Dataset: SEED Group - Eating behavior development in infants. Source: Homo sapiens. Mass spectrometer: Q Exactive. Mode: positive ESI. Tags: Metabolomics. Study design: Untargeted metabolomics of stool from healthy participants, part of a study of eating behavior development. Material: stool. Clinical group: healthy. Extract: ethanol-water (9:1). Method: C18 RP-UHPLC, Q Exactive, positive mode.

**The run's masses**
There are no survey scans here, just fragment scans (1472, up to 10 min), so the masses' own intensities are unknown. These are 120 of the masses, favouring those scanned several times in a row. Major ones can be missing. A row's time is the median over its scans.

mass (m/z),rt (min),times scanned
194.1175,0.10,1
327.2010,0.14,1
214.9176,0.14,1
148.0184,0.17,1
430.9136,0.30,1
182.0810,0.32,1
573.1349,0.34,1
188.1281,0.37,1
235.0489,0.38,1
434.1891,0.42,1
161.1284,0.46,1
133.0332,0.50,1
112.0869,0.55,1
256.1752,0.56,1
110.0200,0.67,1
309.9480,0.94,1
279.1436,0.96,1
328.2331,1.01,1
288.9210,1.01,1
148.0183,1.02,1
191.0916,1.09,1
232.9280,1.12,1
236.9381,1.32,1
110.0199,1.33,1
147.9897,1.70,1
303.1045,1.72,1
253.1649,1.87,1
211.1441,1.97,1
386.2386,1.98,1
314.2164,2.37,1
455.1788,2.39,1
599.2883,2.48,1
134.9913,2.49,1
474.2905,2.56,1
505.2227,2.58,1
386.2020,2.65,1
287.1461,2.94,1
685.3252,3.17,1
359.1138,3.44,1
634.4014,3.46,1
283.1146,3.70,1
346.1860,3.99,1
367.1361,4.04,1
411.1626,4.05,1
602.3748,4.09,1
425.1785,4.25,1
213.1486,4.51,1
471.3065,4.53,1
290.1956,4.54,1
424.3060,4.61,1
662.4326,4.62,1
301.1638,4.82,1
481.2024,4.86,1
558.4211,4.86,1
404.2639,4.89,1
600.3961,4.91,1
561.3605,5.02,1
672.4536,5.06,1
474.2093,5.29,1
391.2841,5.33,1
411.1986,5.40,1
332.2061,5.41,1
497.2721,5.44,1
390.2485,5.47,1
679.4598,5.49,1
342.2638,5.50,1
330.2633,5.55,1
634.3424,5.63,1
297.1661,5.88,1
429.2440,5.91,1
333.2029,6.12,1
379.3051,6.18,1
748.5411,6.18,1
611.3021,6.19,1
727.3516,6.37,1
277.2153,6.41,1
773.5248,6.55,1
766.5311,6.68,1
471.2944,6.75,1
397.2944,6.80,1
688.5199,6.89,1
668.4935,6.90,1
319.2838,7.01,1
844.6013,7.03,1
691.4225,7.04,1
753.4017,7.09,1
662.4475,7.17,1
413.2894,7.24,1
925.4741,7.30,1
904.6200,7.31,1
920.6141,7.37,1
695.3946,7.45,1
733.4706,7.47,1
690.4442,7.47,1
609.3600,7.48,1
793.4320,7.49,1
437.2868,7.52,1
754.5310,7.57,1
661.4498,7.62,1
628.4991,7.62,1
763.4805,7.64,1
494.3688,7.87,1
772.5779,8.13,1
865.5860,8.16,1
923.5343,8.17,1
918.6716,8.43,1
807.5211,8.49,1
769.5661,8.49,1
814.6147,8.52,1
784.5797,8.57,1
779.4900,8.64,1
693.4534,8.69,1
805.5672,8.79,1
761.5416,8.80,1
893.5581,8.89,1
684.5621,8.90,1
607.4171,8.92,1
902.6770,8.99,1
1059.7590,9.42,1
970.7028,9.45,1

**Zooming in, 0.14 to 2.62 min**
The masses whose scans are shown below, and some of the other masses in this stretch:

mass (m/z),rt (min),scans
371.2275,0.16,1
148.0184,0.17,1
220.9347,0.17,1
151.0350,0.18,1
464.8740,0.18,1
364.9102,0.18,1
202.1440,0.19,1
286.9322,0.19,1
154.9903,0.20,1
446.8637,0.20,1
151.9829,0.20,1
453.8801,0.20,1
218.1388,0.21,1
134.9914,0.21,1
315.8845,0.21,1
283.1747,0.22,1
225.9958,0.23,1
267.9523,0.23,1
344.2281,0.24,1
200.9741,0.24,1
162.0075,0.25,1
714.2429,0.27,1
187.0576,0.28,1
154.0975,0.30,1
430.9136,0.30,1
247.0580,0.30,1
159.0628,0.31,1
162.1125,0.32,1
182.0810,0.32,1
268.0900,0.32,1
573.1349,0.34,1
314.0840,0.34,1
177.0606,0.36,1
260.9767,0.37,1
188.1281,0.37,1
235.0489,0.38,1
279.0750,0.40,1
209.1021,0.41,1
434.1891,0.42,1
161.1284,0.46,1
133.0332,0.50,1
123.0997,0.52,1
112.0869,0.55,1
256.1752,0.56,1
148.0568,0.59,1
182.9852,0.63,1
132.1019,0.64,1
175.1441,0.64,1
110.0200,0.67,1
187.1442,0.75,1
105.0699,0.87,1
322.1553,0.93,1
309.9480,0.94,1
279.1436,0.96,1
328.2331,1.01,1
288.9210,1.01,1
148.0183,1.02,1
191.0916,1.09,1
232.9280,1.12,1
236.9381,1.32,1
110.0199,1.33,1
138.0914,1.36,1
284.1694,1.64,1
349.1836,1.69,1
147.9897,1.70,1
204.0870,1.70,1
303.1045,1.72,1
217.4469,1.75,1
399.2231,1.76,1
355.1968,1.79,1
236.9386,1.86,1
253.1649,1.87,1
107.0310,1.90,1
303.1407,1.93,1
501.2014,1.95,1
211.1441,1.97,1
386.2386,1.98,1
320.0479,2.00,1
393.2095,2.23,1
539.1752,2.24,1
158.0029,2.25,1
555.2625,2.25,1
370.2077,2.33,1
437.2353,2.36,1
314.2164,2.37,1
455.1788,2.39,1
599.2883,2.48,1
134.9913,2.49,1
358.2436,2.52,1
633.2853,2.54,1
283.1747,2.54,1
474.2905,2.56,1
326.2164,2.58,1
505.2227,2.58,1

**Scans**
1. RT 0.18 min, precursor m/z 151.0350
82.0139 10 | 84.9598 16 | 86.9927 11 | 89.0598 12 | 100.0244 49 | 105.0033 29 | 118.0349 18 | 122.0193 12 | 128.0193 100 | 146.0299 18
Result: Likely magnesium adduct ion: MgC5H7N2O2+. This scan alone may not settle the call.

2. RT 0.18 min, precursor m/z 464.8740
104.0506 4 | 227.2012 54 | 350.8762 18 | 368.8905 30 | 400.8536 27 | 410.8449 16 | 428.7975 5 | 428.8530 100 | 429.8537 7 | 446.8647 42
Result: Reads as inorganic or metal-containing ion.

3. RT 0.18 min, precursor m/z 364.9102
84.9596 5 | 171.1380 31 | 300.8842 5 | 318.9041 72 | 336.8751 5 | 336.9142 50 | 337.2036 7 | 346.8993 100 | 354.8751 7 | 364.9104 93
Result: Reads as inorganic or metal-containing ion.

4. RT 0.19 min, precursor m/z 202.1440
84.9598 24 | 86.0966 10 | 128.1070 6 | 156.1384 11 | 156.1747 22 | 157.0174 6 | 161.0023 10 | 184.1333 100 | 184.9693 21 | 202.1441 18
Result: Best ion formula, uncertain: C10H20NO3+.
Peaks: m/z 86.0966 C5H12N+ loss of C5H8O3; m/z 128.1070 C7H14NO+ loss of C3H6O2; m/z 156.1384 C9H18NO+ loss of CH2O2; m/z 184.1333 C10H18NO2+ loss of H2O; m/z 202.1441 C10H20NO3+ (precursor)

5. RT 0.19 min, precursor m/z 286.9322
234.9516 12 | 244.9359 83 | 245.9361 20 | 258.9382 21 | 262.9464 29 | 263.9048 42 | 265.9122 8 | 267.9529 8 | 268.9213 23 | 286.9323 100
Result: Reads as inorganic or metal-containing ion.

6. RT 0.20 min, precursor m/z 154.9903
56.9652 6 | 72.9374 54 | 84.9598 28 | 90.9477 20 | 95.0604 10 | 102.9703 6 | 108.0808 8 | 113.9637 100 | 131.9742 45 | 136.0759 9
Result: Reads as inorganic or metal-containing ion.

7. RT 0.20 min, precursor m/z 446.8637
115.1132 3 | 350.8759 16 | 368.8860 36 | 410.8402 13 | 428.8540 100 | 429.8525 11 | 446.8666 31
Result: Reads as inorganic or metal-containing ion.

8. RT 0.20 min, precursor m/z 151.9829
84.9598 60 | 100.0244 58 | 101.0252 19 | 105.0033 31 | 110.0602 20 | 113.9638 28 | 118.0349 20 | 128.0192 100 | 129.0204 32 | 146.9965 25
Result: No annotation.

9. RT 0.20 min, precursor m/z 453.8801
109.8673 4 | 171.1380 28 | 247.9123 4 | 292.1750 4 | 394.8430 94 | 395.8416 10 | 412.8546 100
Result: Reads as inorganic or metal-containing ion.

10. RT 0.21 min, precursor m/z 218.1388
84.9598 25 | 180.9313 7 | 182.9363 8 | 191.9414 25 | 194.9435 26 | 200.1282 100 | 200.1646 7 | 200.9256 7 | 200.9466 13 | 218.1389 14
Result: Best ion formula, uncertain: C10H20NO4+.
Peaks: m/z 200.1282 C10H18NO3+ loss of H2O; m/z 218.1389 C10H20NO4+ (precursor)

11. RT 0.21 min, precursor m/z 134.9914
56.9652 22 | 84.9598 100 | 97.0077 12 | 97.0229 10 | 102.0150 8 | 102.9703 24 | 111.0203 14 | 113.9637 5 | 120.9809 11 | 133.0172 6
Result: Reads as inorganic or metal-containing ion. This scan alone may not settle the call.

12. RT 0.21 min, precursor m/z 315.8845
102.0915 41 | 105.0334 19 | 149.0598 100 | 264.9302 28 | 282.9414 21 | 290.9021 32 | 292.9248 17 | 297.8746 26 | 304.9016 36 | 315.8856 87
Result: Reads as inorganic or metal-containing ion.

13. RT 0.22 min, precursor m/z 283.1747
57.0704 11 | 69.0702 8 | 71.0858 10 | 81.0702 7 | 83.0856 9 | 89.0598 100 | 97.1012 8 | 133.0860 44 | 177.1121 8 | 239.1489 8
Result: Likely Hexaethylene glycol, OCCOCCOCCOCCOCCOCCO (C12H26O7, [M+H]+).
Chance of each structure for C12H26O7 [M+H]+: Hexaethylene glycol, OCCOCCOCCOCCOCCOCCO 0.79; not listed 0.21
Peaks: m/z 57.0704 C4H9+; m/z 69.0702 C5H9+; m/z 71.0858 C5H11+; m/z 81.0702 C6H9+; m/z 83.0856 C6H11+; m/z 89.0598 C4H9O2+ loss of C8H18O5; m/z 97.1012 C7H13+; m/z 177.1121 C8H17O4+ loss of C4H10O3; m/z 239.1489 C10H23O6+ loss of C2H4O

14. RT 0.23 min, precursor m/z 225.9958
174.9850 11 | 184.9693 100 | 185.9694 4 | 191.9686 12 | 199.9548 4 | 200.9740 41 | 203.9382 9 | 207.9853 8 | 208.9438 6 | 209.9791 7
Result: Reads as inorganic or metal-containing ion.

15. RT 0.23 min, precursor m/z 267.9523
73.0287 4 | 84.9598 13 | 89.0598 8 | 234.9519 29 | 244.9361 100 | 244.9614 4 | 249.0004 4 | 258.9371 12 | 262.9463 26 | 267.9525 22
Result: Reads as inorganic or metal-containing ion.

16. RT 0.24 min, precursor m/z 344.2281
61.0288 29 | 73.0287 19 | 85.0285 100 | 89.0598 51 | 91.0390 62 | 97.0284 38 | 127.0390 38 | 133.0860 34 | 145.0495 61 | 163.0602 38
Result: Ion C14H34NO8+, likely [M+NH4]+ of C14H30O8; structure open.
Peaks: m/z 61.0288 C2H5O2+; m/z 73.0287 C3H5O2+; m/z 85.0285 C4H5O2+; m/z 89.0598 C4H9O2+; m/z 91.0390 C3H7O3+; m/z 97.0284 C5H5O2+; m/z 127.0390 C6H7O3+; m/z 145.0495 C6H9O4+; m/z 163.0602 C6H11O5+

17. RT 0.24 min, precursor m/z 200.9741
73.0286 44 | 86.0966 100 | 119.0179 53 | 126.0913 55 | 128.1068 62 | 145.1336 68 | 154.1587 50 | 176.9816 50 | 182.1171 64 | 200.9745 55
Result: No confident match or formula.

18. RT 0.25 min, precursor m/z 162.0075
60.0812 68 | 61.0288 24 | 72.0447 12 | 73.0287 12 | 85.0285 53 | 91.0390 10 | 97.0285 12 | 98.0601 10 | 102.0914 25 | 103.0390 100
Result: By mass alone: 85.0285 C4H5O2+, 73.0287 C3H5O2+. Often a marker: 85.0285 (the acylcarnitine marker); isomers are possible.

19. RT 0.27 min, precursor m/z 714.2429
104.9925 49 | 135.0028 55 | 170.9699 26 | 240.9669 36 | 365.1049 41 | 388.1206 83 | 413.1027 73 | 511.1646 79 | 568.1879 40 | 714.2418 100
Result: Ion C26H45NNaO20+, likely [M+Na]+ of C26H45NO20; structure open.
Chance of each structure for C26H45NO20 [M+Na]+: Alpha-Tetrasaccharide, CC(=O)NC1C(OC2C(O)C(CO)OC(OC(C(O)CO)C(O)C(O)C=O)C2OC2OC(C)C(O)C(O)C2O)OC(CO)C(O)C1O 0.12; alpha-Galp-(1->3)-[alpha-Fucp-(1->2)]-Galp-(1->3)-GalpNAc, CC(=O)NC1C(O)OC(CO)C(O)C1OC1OC(CO)C(O)C(OC2OC(CO)C(O)C(O)C2O)C1OC1OC(C)C(O)C(O)C1O 0.06; CC(=O)NC1C(OC2C(O)C(CO)OC(OC3C(CO)OC(O)C(O)C3OC3OC(C)C(O)C(O)C3O)C2O)OC(CO)C(O)C1O 0.04; not listed 0.78
Peaks: m/z 365.1049 C12H22NaO11+; m/z 388.1206 C14H23NNaO10+; m/z 413.1027 C16H22NaO11+; m/z 714.2418 C26H45NNaO20+ (precursor)

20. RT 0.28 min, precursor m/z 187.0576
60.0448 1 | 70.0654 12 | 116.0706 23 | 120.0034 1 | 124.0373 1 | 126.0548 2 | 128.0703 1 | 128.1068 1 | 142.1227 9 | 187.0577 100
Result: No annotation.

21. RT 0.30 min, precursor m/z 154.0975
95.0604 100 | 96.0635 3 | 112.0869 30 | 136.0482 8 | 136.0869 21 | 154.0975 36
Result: Likely N-Acetylhistamine, CC(=O)NCCc1c[nH]cn1 (C7H11N3O, [M+H]+).
Chance of each structure for C7H11N3O [M+H]+: N-Acetylhistamine, CC(=O)NCCc1c[nH]cn1 0.88; not listed 0.12
Peaks: m/z 95.0604 C5H7N2+ loss of C2H5NO; m/z 112.0869 C5H10N3+ loss of C2H2O; m/z 136.0869 C7H10N3+ loss of H2O; m/z 154.0975 C7H12N3O+ (precursor)

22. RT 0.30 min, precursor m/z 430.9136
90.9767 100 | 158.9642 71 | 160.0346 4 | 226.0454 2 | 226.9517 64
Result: Reads as salt cluster ion.

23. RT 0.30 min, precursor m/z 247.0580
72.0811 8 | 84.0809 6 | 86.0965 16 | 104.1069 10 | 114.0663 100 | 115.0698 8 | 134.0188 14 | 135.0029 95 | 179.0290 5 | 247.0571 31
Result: By mass alone: 86.0965 C5H12N+, 84.0809 C5H10N+, 72.0811 C4H10N+. Often a marker: 86.0965 (leucine or isoleucine immonium); isomers are possible.

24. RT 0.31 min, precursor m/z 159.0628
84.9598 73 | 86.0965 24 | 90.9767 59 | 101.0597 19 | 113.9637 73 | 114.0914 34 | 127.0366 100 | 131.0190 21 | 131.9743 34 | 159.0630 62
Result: Precursor loses CH4O to 127.0366.

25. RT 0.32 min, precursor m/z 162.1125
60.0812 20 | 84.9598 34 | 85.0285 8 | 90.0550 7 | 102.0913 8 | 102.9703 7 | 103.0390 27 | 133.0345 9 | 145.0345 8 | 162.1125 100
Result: The ion is C7H16NO3+.
Peaks: m/z 60.0812 C3H10N+ loss of C4H6O3; m/z 85.0285 C4H5O2+; m/z 90.0550 C3H8NO2+ loss of C4H8O; m/z 102.0913 C5H12NO+ loss of C2H4O2; m/z 103.0390 C4H7O3+ loss of C3H9N; m/z 162.1125 C7H16NO3+ (precursor)

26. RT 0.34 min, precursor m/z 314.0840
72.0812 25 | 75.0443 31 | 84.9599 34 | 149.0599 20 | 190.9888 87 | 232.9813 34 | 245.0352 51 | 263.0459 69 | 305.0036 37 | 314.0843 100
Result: By mass alone: 75.0443 C3H7O2+, 72.0812 C4H10N+.

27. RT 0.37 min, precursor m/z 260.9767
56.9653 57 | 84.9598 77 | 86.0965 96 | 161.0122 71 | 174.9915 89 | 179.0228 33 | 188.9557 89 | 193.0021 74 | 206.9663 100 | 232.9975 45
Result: No confident match or formula.

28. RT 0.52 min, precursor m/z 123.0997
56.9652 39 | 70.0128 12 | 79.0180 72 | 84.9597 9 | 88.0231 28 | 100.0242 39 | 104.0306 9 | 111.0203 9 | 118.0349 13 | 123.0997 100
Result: Best ion formula, uncertain: C8H12N+. What was isolated is the M+1 isotope of that ion.

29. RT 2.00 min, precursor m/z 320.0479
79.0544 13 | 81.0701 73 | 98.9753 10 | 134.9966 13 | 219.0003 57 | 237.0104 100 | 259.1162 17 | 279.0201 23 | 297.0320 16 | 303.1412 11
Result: By mass alone: 81.0701 C6H9+, 79.0544 C6H7+.

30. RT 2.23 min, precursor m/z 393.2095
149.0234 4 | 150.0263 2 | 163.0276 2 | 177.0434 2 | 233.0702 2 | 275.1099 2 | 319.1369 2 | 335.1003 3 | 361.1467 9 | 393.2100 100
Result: Best ion formula, uncertain: C16H34NaO9+. This scan alone may not settle the call.

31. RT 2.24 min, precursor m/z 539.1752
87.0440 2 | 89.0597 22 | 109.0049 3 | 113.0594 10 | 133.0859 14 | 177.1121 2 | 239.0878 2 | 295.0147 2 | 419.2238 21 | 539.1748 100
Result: By mass alone: 89.0597 C4H9O2+, 87.0440 C4H7O2+. Often a marker: 89.0597 (polyethylene glycol unit); isomers are possible.

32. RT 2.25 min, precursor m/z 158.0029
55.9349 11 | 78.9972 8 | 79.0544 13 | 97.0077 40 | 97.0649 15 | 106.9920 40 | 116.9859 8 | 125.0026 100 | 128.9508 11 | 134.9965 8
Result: No annotation.

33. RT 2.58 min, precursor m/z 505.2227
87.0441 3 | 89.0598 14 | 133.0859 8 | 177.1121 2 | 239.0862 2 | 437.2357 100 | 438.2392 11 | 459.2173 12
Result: Ranked ion formulas (unconfirmed): C25H38NaO7S+, score 0.13. Precursor loses CH2O2 to 459.2173. By mass alone: 89.0598 C4H9O2+.

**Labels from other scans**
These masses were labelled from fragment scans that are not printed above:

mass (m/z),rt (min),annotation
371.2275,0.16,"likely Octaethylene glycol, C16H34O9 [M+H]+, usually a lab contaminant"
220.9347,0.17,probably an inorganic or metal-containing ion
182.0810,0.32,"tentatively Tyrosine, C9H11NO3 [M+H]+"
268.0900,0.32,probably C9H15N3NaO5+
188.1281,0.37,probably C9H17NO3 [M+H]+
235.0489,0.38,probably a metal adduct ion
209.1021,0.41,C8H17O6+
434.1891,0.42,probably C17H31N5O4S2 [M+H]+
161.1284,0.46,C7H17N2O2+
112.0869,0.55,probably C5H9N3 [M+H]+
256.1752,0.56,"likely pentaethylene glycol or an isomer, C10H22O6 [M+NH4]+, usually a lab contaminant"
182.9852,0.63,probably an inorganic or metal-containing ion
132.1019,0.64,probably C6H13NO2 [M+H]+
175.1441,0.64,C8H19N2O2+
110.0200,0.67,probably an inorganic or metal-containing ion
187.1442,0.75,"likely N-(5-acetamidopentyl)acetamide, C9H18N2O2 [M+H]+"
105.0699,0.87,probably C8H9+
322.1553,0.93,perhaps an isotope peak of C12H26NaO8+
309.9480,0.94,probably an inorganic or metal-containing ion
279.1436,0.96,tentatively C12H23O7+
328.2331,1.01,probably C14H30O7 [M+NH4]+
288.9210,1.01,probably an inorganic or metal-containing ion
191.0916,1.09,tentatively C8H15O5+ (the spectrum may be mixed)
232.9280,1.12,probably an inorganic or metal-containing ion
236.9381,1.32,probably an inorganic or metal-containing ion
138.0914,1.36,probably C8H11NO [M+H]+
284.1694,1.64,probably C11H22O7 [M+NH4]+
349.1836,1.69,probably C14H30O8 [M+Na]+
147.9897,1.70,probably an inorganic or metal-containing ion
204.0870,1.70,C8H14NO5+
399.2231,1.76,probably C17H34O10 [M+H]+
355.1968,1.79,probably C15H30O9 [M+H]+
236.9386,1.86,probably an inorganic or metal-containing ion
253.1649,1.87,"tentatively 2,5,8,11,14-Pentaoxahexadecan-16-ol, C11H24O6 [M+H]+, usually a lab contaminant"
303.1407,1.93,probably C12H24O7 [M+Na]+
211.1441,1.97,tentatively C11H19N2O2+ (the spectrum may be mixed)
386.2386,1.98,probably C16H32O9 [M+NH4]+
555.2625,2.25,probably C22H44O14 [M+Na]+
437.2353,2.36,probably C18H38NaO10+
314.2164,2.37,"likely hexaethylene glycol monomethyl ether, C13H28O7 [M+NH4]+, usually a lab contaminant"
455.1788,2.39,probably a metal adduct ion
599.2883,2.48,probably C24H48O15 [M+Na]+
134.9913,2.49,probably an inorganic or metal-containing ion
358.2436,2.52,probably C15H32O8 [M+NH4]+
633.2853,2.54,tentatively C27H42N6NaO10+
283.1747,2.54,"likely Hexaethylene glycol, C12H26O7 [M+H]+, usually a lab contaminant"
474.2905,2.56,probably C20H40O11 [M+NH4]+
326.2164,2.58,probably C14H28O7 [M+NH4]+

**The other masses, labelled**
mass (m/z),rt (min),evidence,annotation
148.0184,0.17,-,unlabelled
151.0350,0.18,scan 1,probably a magnesium adduct ion
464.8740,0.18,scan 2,probably an inorganic or metal-containing ion
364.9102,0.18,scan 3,probably an inorganic or metal-containing ion
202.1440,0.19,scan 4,tentatively C10H20NO3+
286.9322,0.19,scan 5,probably an inorganic or metal-containing ion
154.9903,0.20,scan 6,probably an inorganic or metal-containing ion
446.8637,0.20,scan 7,probably an inorganic or metal-containing ion
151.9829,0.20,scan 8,unlabelled
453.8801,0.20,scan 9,probably an inorganic or metal-containing ion
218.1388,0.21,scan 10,tentatively C10H20NO4+
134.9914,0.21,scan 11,probably an inorganic or metal-containing ion
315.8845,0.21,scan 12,probably an inorganic or metal-containing ion
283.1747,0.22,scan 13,"likely Hexaethylene glycol, C12H26O7 [M+H]+, usually a lab contaminant"
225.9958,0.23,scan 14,probably an inorganic or metal-containing ion
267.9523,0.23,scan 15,probably an inorganic or metal-containing ion
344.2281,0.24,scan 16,probably C14H30O8 [M+NH4]+
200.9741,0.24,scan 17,unlabelled
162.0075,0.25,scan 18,unlabelled
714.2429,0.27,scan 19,probably C26H45NO20 [M+Na]+
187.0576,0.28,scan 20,unlabelled
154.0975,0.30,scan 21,"likely N-Acetylhistamine, C7H11N3O [M+H]+"
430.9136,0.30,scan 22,probably a salt cluster ion
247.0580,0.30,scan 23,unlabelled
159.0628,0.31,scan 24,unlabelled
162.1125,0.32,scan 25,C7H16NO3+
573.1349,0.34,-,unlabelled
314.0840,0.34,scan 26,unlabelled
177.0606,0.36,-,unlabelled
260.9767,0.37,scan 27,unlabelled
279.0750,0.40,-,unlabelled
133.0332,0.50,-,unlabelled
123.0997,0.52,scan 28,perhaps an isotope peak of C8H12N+
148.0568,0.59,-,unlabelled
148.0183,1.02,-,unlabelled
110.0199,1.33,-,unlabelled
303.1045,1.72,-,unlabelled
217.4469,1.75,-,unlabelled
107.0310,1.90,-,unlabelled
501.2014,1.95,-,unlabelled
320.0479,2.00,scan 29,unlabelled
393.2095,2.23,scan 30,tentatively C16H34NaO9+
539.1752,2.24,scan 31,unlabelled
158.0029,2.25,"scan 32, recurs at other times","unlabelled (perhaps background, or a peak's tail)"
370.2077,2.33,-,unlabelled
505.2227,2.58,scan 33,unlabelled